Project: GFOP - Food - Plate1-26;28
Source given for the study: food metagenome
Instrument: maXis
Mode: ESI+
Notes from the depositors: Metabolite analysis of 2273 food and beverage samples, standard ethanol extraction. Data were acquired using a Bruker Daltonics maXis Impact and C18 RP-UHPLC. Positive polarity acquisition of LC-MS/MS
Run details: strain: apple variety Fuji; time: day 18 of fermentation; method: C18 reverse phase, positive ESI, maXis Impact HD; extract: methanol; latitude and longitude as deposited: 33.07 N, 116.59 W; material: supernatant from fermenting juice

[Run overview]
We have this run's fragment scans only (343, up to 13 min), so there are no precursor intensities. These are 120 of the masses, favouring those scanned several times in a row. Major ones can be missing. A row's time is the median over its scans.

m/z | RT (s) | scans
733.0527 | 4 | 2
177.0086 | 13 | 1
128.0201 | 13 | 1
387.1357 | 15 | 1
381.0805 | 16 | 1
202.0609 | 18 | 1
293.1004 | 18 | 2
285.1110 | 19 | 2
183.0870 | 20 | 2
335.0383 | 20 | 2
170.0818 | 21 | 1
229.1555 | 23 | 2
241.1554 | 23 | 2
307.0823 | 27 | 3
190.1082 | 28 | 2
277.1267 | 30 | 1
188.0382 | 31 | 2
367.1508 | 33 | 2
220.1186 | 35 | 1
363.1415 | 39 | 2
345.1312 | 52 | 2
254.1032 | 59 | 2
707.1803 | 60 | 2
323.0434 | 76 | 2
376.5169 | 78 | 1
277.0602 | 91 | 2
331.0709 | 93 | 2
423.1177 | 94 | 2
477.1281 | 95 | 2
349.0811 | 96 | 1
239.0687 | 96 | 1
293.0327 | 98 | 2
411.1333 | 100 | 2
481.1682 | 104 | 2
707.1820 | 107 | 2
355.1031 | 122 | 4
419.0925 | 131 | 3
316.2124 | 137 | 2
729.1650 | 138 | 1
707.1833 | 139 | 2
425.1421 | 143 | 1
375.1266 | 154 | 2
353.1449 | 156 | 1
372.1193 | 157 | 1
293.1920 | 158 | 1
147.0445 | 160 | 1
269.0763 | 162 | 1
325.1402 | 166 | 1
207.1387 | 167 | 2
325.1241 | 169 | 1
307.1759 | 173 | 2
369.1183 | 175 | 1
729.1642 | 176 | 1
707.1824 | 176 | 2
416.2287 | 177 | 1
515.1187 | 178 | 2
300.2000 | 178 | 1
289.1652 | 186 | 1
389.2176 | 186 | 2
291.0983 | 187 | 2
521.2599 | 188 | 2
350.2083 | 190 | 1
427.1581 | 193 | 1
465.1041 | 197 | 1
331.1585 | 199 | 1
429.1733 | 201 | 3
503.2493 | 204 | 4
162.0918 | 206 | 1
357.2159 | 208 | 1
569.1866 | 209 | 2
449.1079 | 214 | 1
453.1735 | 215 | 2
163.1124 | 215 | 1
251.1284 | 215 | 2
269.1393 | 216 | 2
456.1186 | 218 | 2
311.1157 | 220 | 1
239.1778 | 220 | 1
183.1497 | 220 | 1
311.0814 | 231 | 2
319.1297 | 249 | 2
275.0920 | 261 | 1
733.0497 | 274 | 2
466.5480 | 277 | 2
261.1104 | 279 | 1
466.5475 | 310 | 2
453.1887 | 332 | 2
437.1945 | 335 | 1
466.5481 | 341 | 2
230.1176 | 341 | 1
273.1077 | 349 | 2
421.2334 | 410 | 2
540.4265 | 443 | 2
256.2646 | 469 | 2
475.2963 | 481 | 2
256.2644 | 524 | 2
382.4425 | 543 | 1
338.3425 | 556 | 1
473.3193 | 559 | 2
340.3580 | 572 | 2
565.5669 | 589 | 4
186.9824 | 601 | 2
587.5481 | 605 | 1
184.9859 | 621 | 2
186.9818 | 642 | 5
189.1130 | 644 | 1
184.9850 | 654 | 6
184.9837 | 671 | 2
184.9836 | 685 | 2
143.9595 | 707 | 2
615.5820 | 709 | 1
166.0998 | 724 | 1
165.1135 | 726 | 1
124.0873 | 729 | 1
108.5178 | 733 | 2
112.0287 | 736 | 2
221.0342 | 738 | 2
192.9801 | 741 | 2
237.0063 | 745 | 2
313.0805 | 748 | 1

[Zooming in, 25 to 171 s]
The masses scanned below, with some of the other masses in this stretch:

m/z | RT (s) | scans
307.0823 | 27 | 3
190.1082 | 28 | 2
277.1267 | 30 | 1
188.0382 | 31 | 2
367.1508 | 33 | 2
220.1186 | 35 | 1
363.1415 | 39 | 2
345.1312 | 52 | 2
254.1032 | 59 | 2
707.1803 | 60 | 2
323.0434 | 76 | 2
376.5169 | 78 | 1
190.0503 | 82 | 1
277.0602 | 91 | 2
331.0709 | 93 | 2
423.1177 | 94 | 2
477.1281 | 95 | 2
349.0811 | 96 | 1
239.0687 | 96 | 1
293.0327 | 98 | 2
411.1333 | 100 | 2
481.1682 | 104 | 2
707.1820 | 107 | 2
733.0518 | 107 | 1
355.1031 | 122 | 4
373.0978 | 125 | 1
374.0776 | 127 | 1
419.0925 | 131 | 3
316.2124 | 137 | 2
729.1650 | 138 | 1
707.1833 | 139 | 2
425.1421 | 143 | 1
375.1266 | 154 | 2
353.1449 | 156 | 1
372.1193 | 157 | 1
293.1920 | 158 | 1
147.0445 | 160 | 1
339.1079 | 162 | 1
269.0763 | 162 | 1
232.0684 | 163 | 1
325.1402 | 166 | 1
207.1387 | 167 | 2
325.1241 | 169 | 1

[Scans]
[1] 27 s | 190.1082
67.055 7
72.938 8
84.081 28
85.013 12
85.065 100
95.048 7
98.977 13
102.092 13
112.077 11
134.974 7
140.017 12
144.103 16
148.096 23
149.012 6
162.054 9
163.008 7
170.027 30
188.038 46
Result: Composition C8H16NO4+; not identified further.
Annotated peaks: m/z 112.077 C6H10NO+ (C2H6O3 lost) | m/z 102.092 C5H12NO+ (C3H4O3 lost) | m/z 95.048 C6H7O+ | m/z 85.065 C5H9O+ | m/z 84.081 C5H10N+ | m/z 67.055 C5H7+

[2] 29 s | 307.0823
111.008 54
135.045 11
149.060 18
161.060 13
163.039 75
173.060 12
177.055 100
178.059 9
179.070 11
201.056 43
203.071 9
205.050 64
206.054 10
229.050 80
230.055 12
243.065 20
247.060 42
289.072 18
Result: Composition C15H15O7+; not identified further.
Annotated peaks: m/z 289.072 C15H13O6+ (H2O lost) | m/z 247.060 C13H11O5+ (C2H4O2 lost) | m/z 243.065 C14H11O4+ (CH2O2 + H2O lost) | m/z 229.050 C13H9O4+ (C2H6O3 lost) | m/z 205.050 C11H9O4+ | m/z 203.071 C12H11O3+ | m/z 201.056 C12H9O3+ | m/z 179.070 C10H11O3+ | m/z 177.055 C10H9O3+ | m/z 173.060 C11H9O2+ | m/z 163.039 C9H7O3+ | m/z 161.060 C10H9O2+ | m/z 149.060 C9H9O2+ | m/z 135.045 C8H7O2+ | m/z 111.008 C5H3O3+

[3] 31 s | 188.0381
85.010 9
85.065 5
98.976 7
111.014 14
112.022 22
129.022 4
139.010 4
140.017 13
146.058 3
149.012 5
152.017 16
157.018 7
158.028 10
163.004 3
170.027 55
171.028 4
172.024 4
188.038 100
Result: C7H10NO3S+; most likely C7H9NO3S as [M+H]+. No structure assigned.
Annotated peaks: m/z 188.038 precursor | m/z 170.027 C7H8NO2S+ (H2O lost) | m/z 158.028 C6H8NO2S+ (CH2O lost) | m/z 152.017 C7H6NOS+ (2 H2O lost) | m/z 140.017 C6H6NOS+ (CH4O2 lost) | m/z 112.022 C5H6NS+ (C2H4O3 lost) | m/z 111.014 C5H5NS+• | m/z 85.065 C5H9O+
Ranked candidates for C7H9NO3S [M+H]+: 18% 5-(2-hydroxyethyl)-4-methyl-1,3-thiazole-2-carboxylic acid, Cc1nc(C(=O)O)sc1CCO | 3% Nc1sc(CCO)cc1C(=O)O (in silico) | 79% not listed

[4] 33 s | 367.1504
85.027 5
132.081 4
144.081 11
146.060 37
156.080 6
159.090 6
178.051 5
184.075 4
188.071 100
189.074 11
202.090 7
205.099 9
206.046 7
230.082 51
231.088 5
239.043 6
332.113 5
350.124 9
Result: C17H23N2O7+; most likely C17H22N2O7 as [M+H]+. No structure assigned.
Annotated peaks: m/z 350.124 C17H20NO7+ (NH3 lost) | m/z 332.113 C17H18NO6+ (H2O + NH3 lost) | m/z 230.082 C13H12NO3+ | m/z 206.046 C10H8NO4+ | m/z 188.071 C11H10NO2+ | m/z 178.051 C9H8NO3+ | m/z 146.060 C9H8NO+ | m/z 144.081 C10H10N+ | m/z 132.081 C9H10N+
Ranked candidates for C17H22N2O7 [M+H]+: 29% Tryptophan 2-C-mannoside, NC(Cc1c(C2OC(CO)C(O)C(O)C2O)[nH]c2ccccc12)C(=O)O | 9% 1-beta-D-Glucopyranosyl-L-tryptophan, NC(Cc1cn(C2OC(CO)C(O)C(O)C2O)c2ccccc12)C(=O)O | 4% NC(Cc1c[nH]c2ccccc12)C(=O)OC1C(O)OC(CO)C(O)C1O | 58% not listed

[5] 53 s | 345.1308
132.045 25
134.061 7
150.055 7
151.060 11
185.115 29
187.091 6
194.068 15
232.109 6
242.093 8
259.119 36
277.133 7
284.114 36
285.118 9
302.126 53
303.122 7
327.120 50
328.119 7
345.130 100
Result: Losses from the precursor: H2O to 327.120, HNCO to 302.126. Formula: undetermined. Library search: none.

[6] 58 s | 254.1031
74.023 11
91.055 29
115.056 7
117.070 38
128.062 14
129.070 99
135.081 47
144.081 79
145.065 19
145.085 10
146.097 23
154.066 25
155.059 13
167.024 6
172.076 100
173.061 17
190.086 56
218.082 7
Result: C12H16NO5+; most likely C12H15NO5 as [M+H]+. No structure assigned.
Annotated peaks: m/z 218.082 C12H12NO3+ (2 H2O lost) | m/z 190.086 C11H12NO2+ (CH2O2 + H2O lost) | m/z 173.061 C11H9O2+ | m/z 172.076 C11H10NO+ | m/z 155.059 C7H9NO3+• | m/z 154.066 C11H8N+ | m/z 146.097 C10H12N+ | m/z 145.065 C10H9O+ | m/z 144.081 C10H10N+ | m/z 135.081 C9H11O+ | m/z 129.070 C10H9+ | m/z 128.062 C10H8+• | m/z 117.070 C9H9+ | m/z 91.055 C7H7+ | m/z 74.023 C2H4NO2+

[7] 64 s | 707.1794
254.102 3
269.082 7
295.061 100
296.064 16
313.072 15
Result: [M+H]+ of C32H34O18; best candidate, uncertain: O=C(OC1CC(O)(C(=O)O)CC(O)C1O)C1=Cc2cc(O)c(O)cc2C(c2ccc(O)c(O)c2)C1C(=O)OC1CC(O)(C(=O)O)CC(O)C1O. Likely class: Aryltetralin lignans.
Annotated peaks: m/z 313.072 C17H13O6+ | m/z 295.061 C17H11O5+ | m/z 269.082 C16H13O4+
Ranked candidates for C32H34O18 [M+H]+: 51% O=C(OC1CC(O)(C(=O)O)CC(O)C1O)C1=Cc2cc(O)c(O)cc2C(c2ccc(O)c(O)c2)C1C(=O)OC1CC(O)(C(=O)O)CC(O)C1O | 4% O=C(C=Cc1cc(O)c2c(c1)C(c1ccc(O)c(O)c1)C(C(=O)OC1CC(O)(C(=O)O)CC(O)C1O)O2)OC1CC(O)(C(=O)O)CC(O)C1O | 4% O=C(C=Cc1ccc(O)c2c1C(C(=O)OC1CC(O)(C(=O)O)CC(O)C1O)C(c1ccc(O)c(O)c1)O2)OC1CC(O)(C(=O)O)CC(O)C1O | 3% O=C(C=Cc1cc(O)c2c(c1)C(C(=O)OC1CC(O)(C(=O)O)CC(O)C1O)C(c1ccc(O)c(O)c1)O2)OC1CC(O)(C(=O)O)CC(O)C1O | 38% not listed

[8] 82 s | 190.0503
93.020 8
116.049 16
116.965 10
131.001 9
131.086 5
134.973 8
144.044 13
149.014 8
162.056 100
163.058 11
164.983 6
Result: Tentative composition C10H8NO3+. The call may need more than this one scan.
Annotated peaks: m/z 162.056 C9H8NO2+ (CO lost) | m/z 144.044 C9H6NO+ (CH2O2 lost) | m/z 116.049 C8H6N+ (C2H2O3 lost)
Ranked candidates for C10H7NO3 [M+H]+: 20% Kynurenic acid, O=C(O)c1cc(=O)c2ccccc2[nH]1 | 5% 8-hydroxy-2-quinolinecarboxylic acid, O=C(O)c1ccc2cccc(O)c2n1 | 75% not listed

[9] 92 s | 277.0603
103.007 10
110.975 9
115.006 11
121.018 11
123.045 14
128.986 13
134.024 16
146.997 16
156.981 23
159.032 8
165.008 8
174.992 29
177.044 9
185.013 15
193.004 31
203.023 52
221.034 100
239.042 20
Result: Reads as metal adduct ion.

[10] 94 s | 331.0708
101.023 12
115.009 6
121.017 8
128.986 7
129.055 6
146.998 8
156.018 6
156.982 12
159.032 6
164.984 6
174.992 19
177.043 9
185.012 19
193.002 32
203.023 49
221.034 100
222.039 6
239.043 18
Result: Reads as metal adduct ion.

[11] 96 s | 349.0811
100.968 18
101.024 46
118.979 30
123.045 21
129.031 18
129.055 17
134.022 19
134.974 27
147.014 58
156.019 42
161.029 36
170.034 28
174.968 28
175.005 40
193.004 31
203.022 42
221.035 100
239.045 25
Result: Losses from the precursor: C6H10O4 to 203.022. Fragments with one fitting formula: 123.045 C7H7O2+, 101.024 C4H5O3+. Formula: undetermined. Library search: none.

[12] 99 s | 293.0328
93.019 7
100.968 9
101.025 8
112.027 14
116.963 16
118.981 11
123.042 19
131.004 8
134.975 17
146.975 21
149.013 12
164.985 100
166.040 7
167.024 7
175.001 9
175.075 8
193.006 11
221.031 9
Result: Reads as metal adduct ion.

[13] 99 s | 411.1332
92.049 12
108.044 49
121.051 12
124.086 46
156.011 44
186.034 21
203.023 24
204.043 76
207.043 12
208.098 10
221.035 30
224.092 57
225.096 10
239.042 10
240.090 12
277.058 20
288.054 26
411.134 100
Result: C17H23N4O6S+; most likely C17H22N4O6S as [M+H]+. No structure assigned.
Annotated peaks: m/z 411.134 precursor | m/z 288.054 C11H14NO6S+ | m/z 277.058 C11H9N4O5+ | m/z 240.090 C8H18NO5S+ | m/z 239.042 C8H7N4O5+ | m/z 224.092 C11H14NO4+ | m/z 208.098 C11H14NO3+ | m/z 203.023 C5H7N4O3S+ | m/z 156.011 C6H6NO2S+ | m/z 121.051 C5H5N4+ | m/z 108.044 C6H6NO+ | m/z 92.049 C6H6N+
Ranked candidates for C17H22N4O6S [M+H]+: 16% Cc1cc(C)nc(NS(=O)(=O)c2ccc(NC3OCC(O)C(O)C3O)cc2)n1 (in silico) | 4% Cc1cc(C)nc(NS(=O)(=O)c2ccc(NC3OC(CO)C(O)C3O)cc2)n1 (in silico) | 80% not listed

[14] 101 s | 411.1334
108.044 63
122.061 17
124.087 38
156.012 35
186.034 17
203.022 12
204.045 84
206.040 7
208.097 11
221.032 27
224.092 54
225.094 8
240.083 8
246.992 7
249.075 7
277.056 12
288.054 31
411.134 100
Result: C17H23N4O6S+; most likely C17H22N4O6S as [M+H]+. No structure assigned.
Annotated peaks: m/z 411.134 precursor | m/z 288.054 C11H14NO6S+ | m/z 240.083 C12H16O3S+• | m/z 224.092 C11H14NO4+ | m/z 221.032 C10H7NO5+• | m/z 208.097 C11H14NO3+ | m/z 156.012 C6H6NO2S+ | m/z 124.087 C6H10N3+ | m/z 122.061 C7H8NO+ | m/z 108.044 C6H6NO+
Ranked candidates for C17H22N4O6S [M+H]+: 16% Cc1cc(C)nc(NS(=O)(=O)c2ccc(NC3OCC(O)C(O)C3O)cc2)n1 (in silico) | 4% Cc1cc(C)nc(NS(=O)(=O)c2ccc(NC3OC(CO)C(O)C3O)cc2)n1 (in silico) | 80% not listed

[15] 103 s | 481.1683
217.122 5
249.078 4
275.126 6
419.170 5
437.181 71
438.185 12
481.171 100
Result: C21H30NaO11+; most likely C21H30O11 as [M+Na]+. No structure assigned.
Annotated peaks: m/z 481.171 precursor | m/z 437.181 C20H30NaO9+ (CO2 lost) | m/z 419.170 C20H28NaO8+ (CH2O3 lost) | m/z 275.126 C14H20NaO4+ | m/z 249.078 C13H13O5+ | m/z 217.122 C12H18NaO2+

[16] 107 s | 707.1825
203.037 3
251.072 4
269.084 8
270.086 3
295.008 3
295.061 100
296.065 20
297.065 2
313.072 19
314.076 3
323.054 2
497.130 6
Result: [M+H]+ of C32H34O18; best candidate, uncertain: O=C(OC1CC(O)(C(=O)O)CC(O)C1O)C1=Cc2cc(O)c(O)cc2C(c2ccc(O)c(O)c2)C1C(=O)OC1CC(O)(C(=O)O)CC(O)C1O. Likely class: Aryltetralin lignans.
Annotated peaks: m/z 497.130 C22H25O13+ | m/z 313.072 C17H13O6+ | m/z 295.061 C17H11O5+
Ranked candidates for C32H34O18 [M+H]+: 50% O=C(OC1CC(O)(C(=O)O)CC(O)C1O)C1=Cc2cc(O)c(O)cc2C(c2ccc(O)c(O)c2)C1C(=O)OC1CC(O)(C(=O)O)CC(O)C1O | 4% O=C(C=Cc1cc(O)c2c(c1)C(c1ccc(O)c(O)c1)C(C(=O)OC1CC(O)(C(=O)O)CC(O)C1O)O2)OC1CC(O)(C(=O)O)CC(O)C1O | 4% O=C(C=Cc1ccc(O)c2c1C(C(=O)OC1CC(O)(C(=O)O)CC(O)C1O)C(c1ccc(O)c(O)c1)O2)OC1CC(O)(C(=O)O)CC(O)C1O | 3% O=C(C=Cc1cc(O)c2c(c1)C(C(=O)OC1CC(O)(C(=O)O)CC(O)C1O)C(c1ccc(O)c(O)c1)O2)OC1CC(O)(C(=O)O)CC(O)C1O | 39% not listed

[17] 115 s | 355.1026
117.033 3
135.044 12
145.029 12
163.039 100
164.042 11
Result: Putatively Chlorogenic Acid (C16H18O9, [M+H]+): OC(=O)C1(O)CC(O)C(O)C(OC(=O)C=Cc2ccc(O)c(O)c2)C1 Alternative with the same formula: Cryptochlorogenic acid (O=C(C=Cc1ccc(O)c(O)c1)OC1C(O)CC(O)(C(=O)O)CC1O). Belongs to Organic oxygen compounds / Organooxygen compounds.
Annotated peaks: m/z 163.039 C9H7O3+ | m/z 145.029 C9H5O2+ | m/z 135.044 C8H7O2+

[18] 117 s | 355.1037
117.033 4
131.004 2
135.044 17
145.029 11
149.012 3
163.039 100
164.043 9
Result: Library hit: Chlorogenic Acid; C16H18O9; [M+H]+; O=C(C=Cc1ccc(O)c(O)c1)OC1CC(O)(C(=O)O)CC(O)C1O. The isomer Cryptochlorogenic acid (O=C(C=Cc1ccc(O)c(O)c1)OC1C(O)CC(O)(C(=O)O)CC1O) fits about as well.
Annotated peaks: m/z 163.039 C9H7O3+ | m/z 145.029 C9H5O2+ | m/z 135.044 C8H7O2+ | m/z 117.033 C8H5O+

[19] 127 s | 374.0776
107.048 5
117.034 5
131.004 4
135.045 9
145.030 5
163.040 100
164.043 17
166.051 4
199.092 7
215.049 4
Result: Formula: undetermined. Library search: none.

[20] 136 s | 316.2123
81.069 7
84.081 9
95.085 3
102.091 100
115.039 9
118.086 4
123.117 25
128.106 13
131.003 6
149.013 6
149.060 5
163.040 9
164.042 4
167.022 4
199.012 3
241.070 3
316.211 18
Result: C16H30NO5+; most likely C16H29NO5 as [M+H]+. No structure assigned.
Annotated peaks: m/z 316.211 precursor | m/z 149.060 C9H9O2+ | m/z 123.117 C9H15+ | m/z 115.039 C5H7O3+ | m/z 102.091 C5H12NO+ | m/z 84.081 C5H10N+
Ranked candidates for C16H29NO5 [M+H]+: 11% COC(=O)CCC(=O)OCCN1C(C)(C)CC(O)CC1(C)C | 3% CC1(C)CC(OC(=O)CCCC(=O)O)CC(C)(C)N1CCO (in silico) | 3% COC(=O)CCC(=O)OC1CC(C)(C)N(CCO)C(C)(C)C1 (in silico) | 83% not listed

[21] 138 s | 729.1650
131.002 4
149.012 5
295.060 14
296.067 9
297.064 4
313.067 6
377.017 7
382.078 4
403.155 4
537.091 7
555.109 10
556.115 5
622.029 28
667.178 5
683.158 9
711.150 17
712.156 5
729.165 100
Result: Tentative composition C32H34NaO18+. A better scan would help confirm this.
Annotated peaks: m/z 729.165 precursor | m/z 683.158 C31H32NaO16+ (CH2O2 lost) | m/z 555.109 C25H24NaO13+ | m/z 537.091 C23H21O15+ | m/z 403.155 C25H23O5+
Ranked candidates for C32H34O18 [M+Na]+: 7% O=C(OC1CC(O)(C(=O)O)CC(O)C1O)C1=Cc2cc(O)c(O)cc2C(c2ccc(O)c(O)c2)C1C(=O)OC1CC(O)(C(=O)O)CC(O)C1O | 4% O=C(C=Cc1cc(O)c2c(c1)C(c1ccc(O)c(O)c1)C(C(=O)OC1CC(O)(C(=O)O)CC(O)C1O)O2)OC1CC(O)(C(=O)O)CC(O)C1O | 4% O=C(C=Cc1ccc(O)c2c1C(C(=O)OC1CC(O)(C(=O)O)CC(O)C1O)C(c1ccc(O)c(O)c1)O2)OC1CC(O)(C(=O)O)CC(O)C1O | 3% O=C(C=Cc1ccc(O)c(O)c1-c1c(C=CC(=O)OC2CC(O)(C(=O)O)CC(O)C2O)ccc(O)c1O)OC1CC(O)(C(=O)O)CC(O)C1O | 3% O=C(C=Cc1cc(O)c2c(c1)C(C(=O)OC1CC(O)(C(=O)O)CC(O)C1O)C(c1ccc(O)c(O)c1)O2)OC1CC(O)(C(=O)O)CC(O)C1O | 79% not listed

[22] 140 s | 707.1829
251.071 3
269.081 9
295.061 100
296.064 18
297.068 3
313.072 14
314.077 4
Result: [M+H]+ of C32H34O18; best candidate, uncertain: O=C(OC1CC(O)(C(=O)O)CC(O)C1O)C1=Cc2cc(O)c(O)cc2C(c2ccc(O)c(O)c2)C1C(=O)OC1CC(O)(C(=O)O)CC(O)C1O. Likely class: Aryltetralin lignans.
Annotated peaks: m/z 313.072 C17H13O6+ | m/z 295.061 C17H11O5+ | m/z 269.081 C16H13O4+
Ranked candidates for C32H34O18 [M+H]+: 51% O=C(OC1CC(O)(C(=O)O)CC(O)C1O)C1=Cc2cc(O)c(O)cc2C(c2ccc(O)c(O)c2)C1C(=O)OC1CC(O)(C(=O)O)CC(O)C1O | 4% O=C(C=Cc1cc(O)c2c(c1)C(c1ccc(O)c(O)c1)C(C(=O)OC1CC(O)(C(=O)O)CC(O)C1O)O2)OC1CC(O)(C(=O)O)CC(O)C1O | 4% O=C(C=Cc1ccc(O)c2c1C(C(=O)OC1CC(O)(C(=O)O)CC(O)C1O)C(c1ccc(O)c(O)c1)O2)OC1CC(O)(C(=O)O)CC(O)C1O | 3% O=C(C=Cc1cc(O)c2c(c1)C(C(=O)OC1CC(O)(C(=O)O)CC(O)C1O)C(c1ccc(O)c(O)c1)O2)OC1CC(O)(C(=O)O)CC(O)C1O | 38% not listed

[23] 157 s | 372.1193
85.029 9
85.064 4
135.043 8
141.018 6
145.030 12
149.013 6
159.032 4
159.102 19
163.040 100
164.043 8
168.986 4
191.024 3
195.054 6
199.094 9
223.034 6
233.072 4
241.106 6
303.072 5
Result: Fragments with one fitting formula: 159.102 C8H15O3+, 85.029 C4H5O2+. Formula: undetermined. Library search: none.

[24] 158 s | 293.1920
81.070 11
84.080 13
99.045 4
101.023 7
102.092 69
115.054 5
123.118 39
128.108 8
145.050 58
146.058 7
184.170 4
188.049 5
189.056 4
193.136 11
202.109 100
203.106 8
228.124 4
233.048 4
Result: Fragments with one fitting formula: 123.118 C9H15+, 115.054 C9H7+, 81.070 C6H9+. Formula: undetermined. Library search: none.

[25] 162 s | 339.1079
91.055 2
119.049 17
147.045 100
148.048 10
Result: Tentatively 4-P-Coumaroylquinic acid, O=C(C=Cc1ccc(O)cc1)OC1C(O)CC(O)(C(=O)O)CC1O or a related isomer (C16H18O8, [M+H]+).
Annotated peaks: m/z 147.045 C9H7O2+ | m/z 119.049 C8H7O+

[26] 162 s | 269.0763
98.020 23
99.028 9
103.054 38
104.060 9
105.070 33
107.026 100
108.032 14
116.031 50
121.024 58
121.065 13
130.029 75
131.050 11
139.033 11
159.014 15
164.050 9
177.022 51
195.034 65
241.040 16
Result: Fragments with one fitting formula: 103.054 C8H7+. Formula: undetermined. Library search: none.

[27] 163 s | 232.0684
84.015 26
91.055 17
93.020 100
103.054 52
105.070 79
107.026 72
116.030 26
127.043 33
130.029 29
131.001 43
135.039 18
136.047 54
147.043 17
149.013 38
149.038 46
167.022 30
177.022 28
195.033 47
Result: Formula: undetermined. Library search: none.

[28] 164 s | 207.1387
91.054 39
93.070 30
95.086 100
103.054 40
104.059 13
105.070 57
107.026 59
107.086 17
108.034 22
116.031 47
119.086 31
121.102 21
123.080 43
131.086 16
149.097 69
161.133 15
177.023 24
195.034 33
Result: C13H19O2+; most likely C13H18O2 as [M+H]+. No structure assigned.
Annotated peaks: m/z 161.133 C12H17+ (CH2O2 lost) | m/z 149.097 C10H13O+ (C3H6O lost) | m/z 131.086 C10H11+ (C3H8O2 lost) | m/z 123.080 C8H11O+ (C5H8O lost) | m/z 121.102 C9H13+ (C4H6O2 lost) | m/z 119.086 C9H11+ (C4H8O2 lost) | m/z 107.086 C8H11+ | m/z 105.070 C8H9+ | m/z 103.054 C8H7+ | m/z 95.086 C7H11+ | m/z 93.070 C7H9+ | m/z 91.054 C7H7+
Ranked candidates for C13H18O2 [M+H]+: 6% 4-Oxo-b-ionone, CC(=O)C=CC1=C(C)C(=O)CCC1(C)C | 4% 3,5,5-trimethyl-4-[(E)-3-oxobut-1-enyl]cyclohex-3-en-1-one, CC(=O)C=CC1=C(C)CC(=O)CC1(C)C | 90% not listed

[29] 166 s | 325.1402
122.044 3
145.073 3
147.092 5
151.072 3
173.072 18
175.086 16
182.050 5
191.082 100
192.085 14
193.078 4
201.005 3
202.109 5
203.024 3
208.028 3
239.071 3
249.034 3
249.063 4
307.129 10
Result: Likely Quinoxalinedione + 2Methyl +, Cc1cc2[nH]c(=O)c(=O)n(CC(O)C(O)C(O)CO)c2cc1C (C15H20N2O6, [M+H]+). Likely class: Diazanaphthalenes.
Annotated peaks: m/z 307.129 C15H19N2O5+ (H2O lost) | m/z 191.082 C10H11N2O2+ (piece *n1c(=O)c(=O)[nH]c2cc(C)c(C)cc21) | m/z 175.086 C10H11N2O+ | m/z 173.072 C10H9N2O+ | m/z 147.092 C9H11N2+
Ranked candidates for C15H20N2O6 [M+H]+: 76% Quinoxalinedione + 2Methyl +, Cc1cc2[nH]c(=O)c(=O)n(CC(O)C(O)C(O)CO)c2cc1C | 5% Cc1cc2[nH]c(=O)c(=O)[nH]c2c(CC(O)C(O)C(O)CO)c1C | 19% not listed

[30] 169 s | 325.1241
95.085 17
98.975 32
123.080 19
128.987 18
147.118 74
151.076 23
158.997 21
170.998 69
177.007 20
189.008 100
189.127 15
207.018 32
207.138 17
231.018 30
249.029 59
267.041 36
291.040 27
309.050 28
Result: Reads as metal adduct ion.

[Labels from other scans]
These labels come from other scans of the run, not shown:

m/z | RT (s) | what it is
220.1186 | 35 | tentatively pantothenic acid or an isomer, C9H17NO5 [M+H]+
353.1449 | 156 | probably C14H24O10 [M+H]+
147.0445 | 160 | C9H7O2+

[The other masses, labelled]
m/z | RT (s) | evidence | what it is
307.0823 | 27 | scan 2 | C15H15O7+
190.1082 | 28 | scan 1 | C8H16NO4+
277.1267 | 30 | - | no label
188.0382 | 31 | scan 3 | probably C7H9NO3S [M+H]+
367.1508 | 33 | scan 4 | probably C17H22N2O7 [M+H]+
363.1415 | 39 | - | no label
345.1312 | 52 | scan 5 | no label
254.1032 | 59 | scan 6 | probably C12H15NO5 [M+H]+
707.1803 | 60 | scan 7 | tentatively O=C(OC1CC(O)(C(=O)O)CC(O)C1O)C1=Cc2cc(O)c(O)cc2C(c2ccc(O)c(O)c2)C1C(=O)OC1CC(O)(C(=O)O)CC(O)C1O, C32H34O18 [M+H]+
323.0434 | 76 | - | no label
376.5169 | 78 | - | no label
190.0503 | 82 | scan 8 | tentatively C10H8NO3+
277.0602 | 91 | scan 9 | probably a metal adduct ion
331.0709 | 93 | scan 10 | probably a metal adduct ion
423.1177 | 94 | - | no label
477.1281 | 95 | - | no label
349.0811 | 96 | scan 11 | no label
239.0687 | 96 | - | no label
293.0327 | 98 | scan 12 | probably a metal adduct ion
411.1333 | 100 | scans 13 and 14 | probably C17H22N4O6S [M+H]+
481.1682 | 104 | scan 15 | probably C21H30O11 [M+Na]+
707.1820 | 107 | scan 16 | tentatively O=C(OC1CC(O)(C(=O)O)CC(O)C1O)C1=Cc2cc(O)c(O)cc2C(c2ccc(O)c(O)c2)C1C(=O)OC1CC(O)(C(=O)O)CC(O)C1O, C32H34O18 [M+H]+
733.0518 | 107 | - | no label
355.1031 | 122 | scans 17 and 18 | putatively Chlorogenic Acid or an isomer, C16H18O9 [M+H]+
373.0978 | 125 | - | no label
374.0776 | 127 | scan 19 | no label
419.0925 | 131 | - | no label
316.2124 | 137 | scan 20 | probably C16H29NO5 [M+H]+
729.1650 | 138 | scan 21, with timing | probably [M+Na]+ of the molecule that gives 707.1833 (C32H34O18)
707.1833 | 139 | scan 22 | tentatively O=C(OC1CC(O)(C(=O)O)CC(O)C1O)C1=Cc2cc(O)c(O)cc2C(c2ccc(O)c(O)c2)C1C(=O)OC1CC(O)(C(=O)O)CC(O)C1O, C32H34O18 [M+H]+
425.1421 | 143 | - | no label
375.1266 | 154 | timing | probably [M+Na]+ of the molecule that gives 353.1449 (C14H24O10)
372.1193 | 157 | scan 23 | no label
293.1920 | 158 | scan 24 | no label
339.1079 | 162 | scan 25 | tentatively 4-P-Coumaroylquinic acid or an isomer, C16H18O8 [M+H]+
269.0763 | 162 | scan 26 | no label
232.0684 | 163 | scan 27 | no label
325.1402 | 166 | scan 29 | likely Quinoxalinedione + 2Methyl +, C15H20N2O6 [M+H]+
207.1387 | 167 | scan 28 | probably C13H18O2 [M+H]+
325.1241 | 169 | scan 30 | probably a metal adduct ion

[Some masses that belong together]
- At 139 s, 2 masses probably come from one molecule, tentatively O=C(OC1CC(O)(C(=O)O)CC(O)C1O)C1=Cc2cc(O)c(O)cc2C(c2ccc(O)c(O)c2)C1C(=O)OC1CC(O)(C(=O)O)CC(O)C1O (C32H34O18): 707.1833 [M+H]+ and 729.1650 [M+Na]+.
- At 156 s, 2 masses probably come from one molecule, C14H24O10: 353.1449 [M+H]+ and 375.1266 [M+Na]+.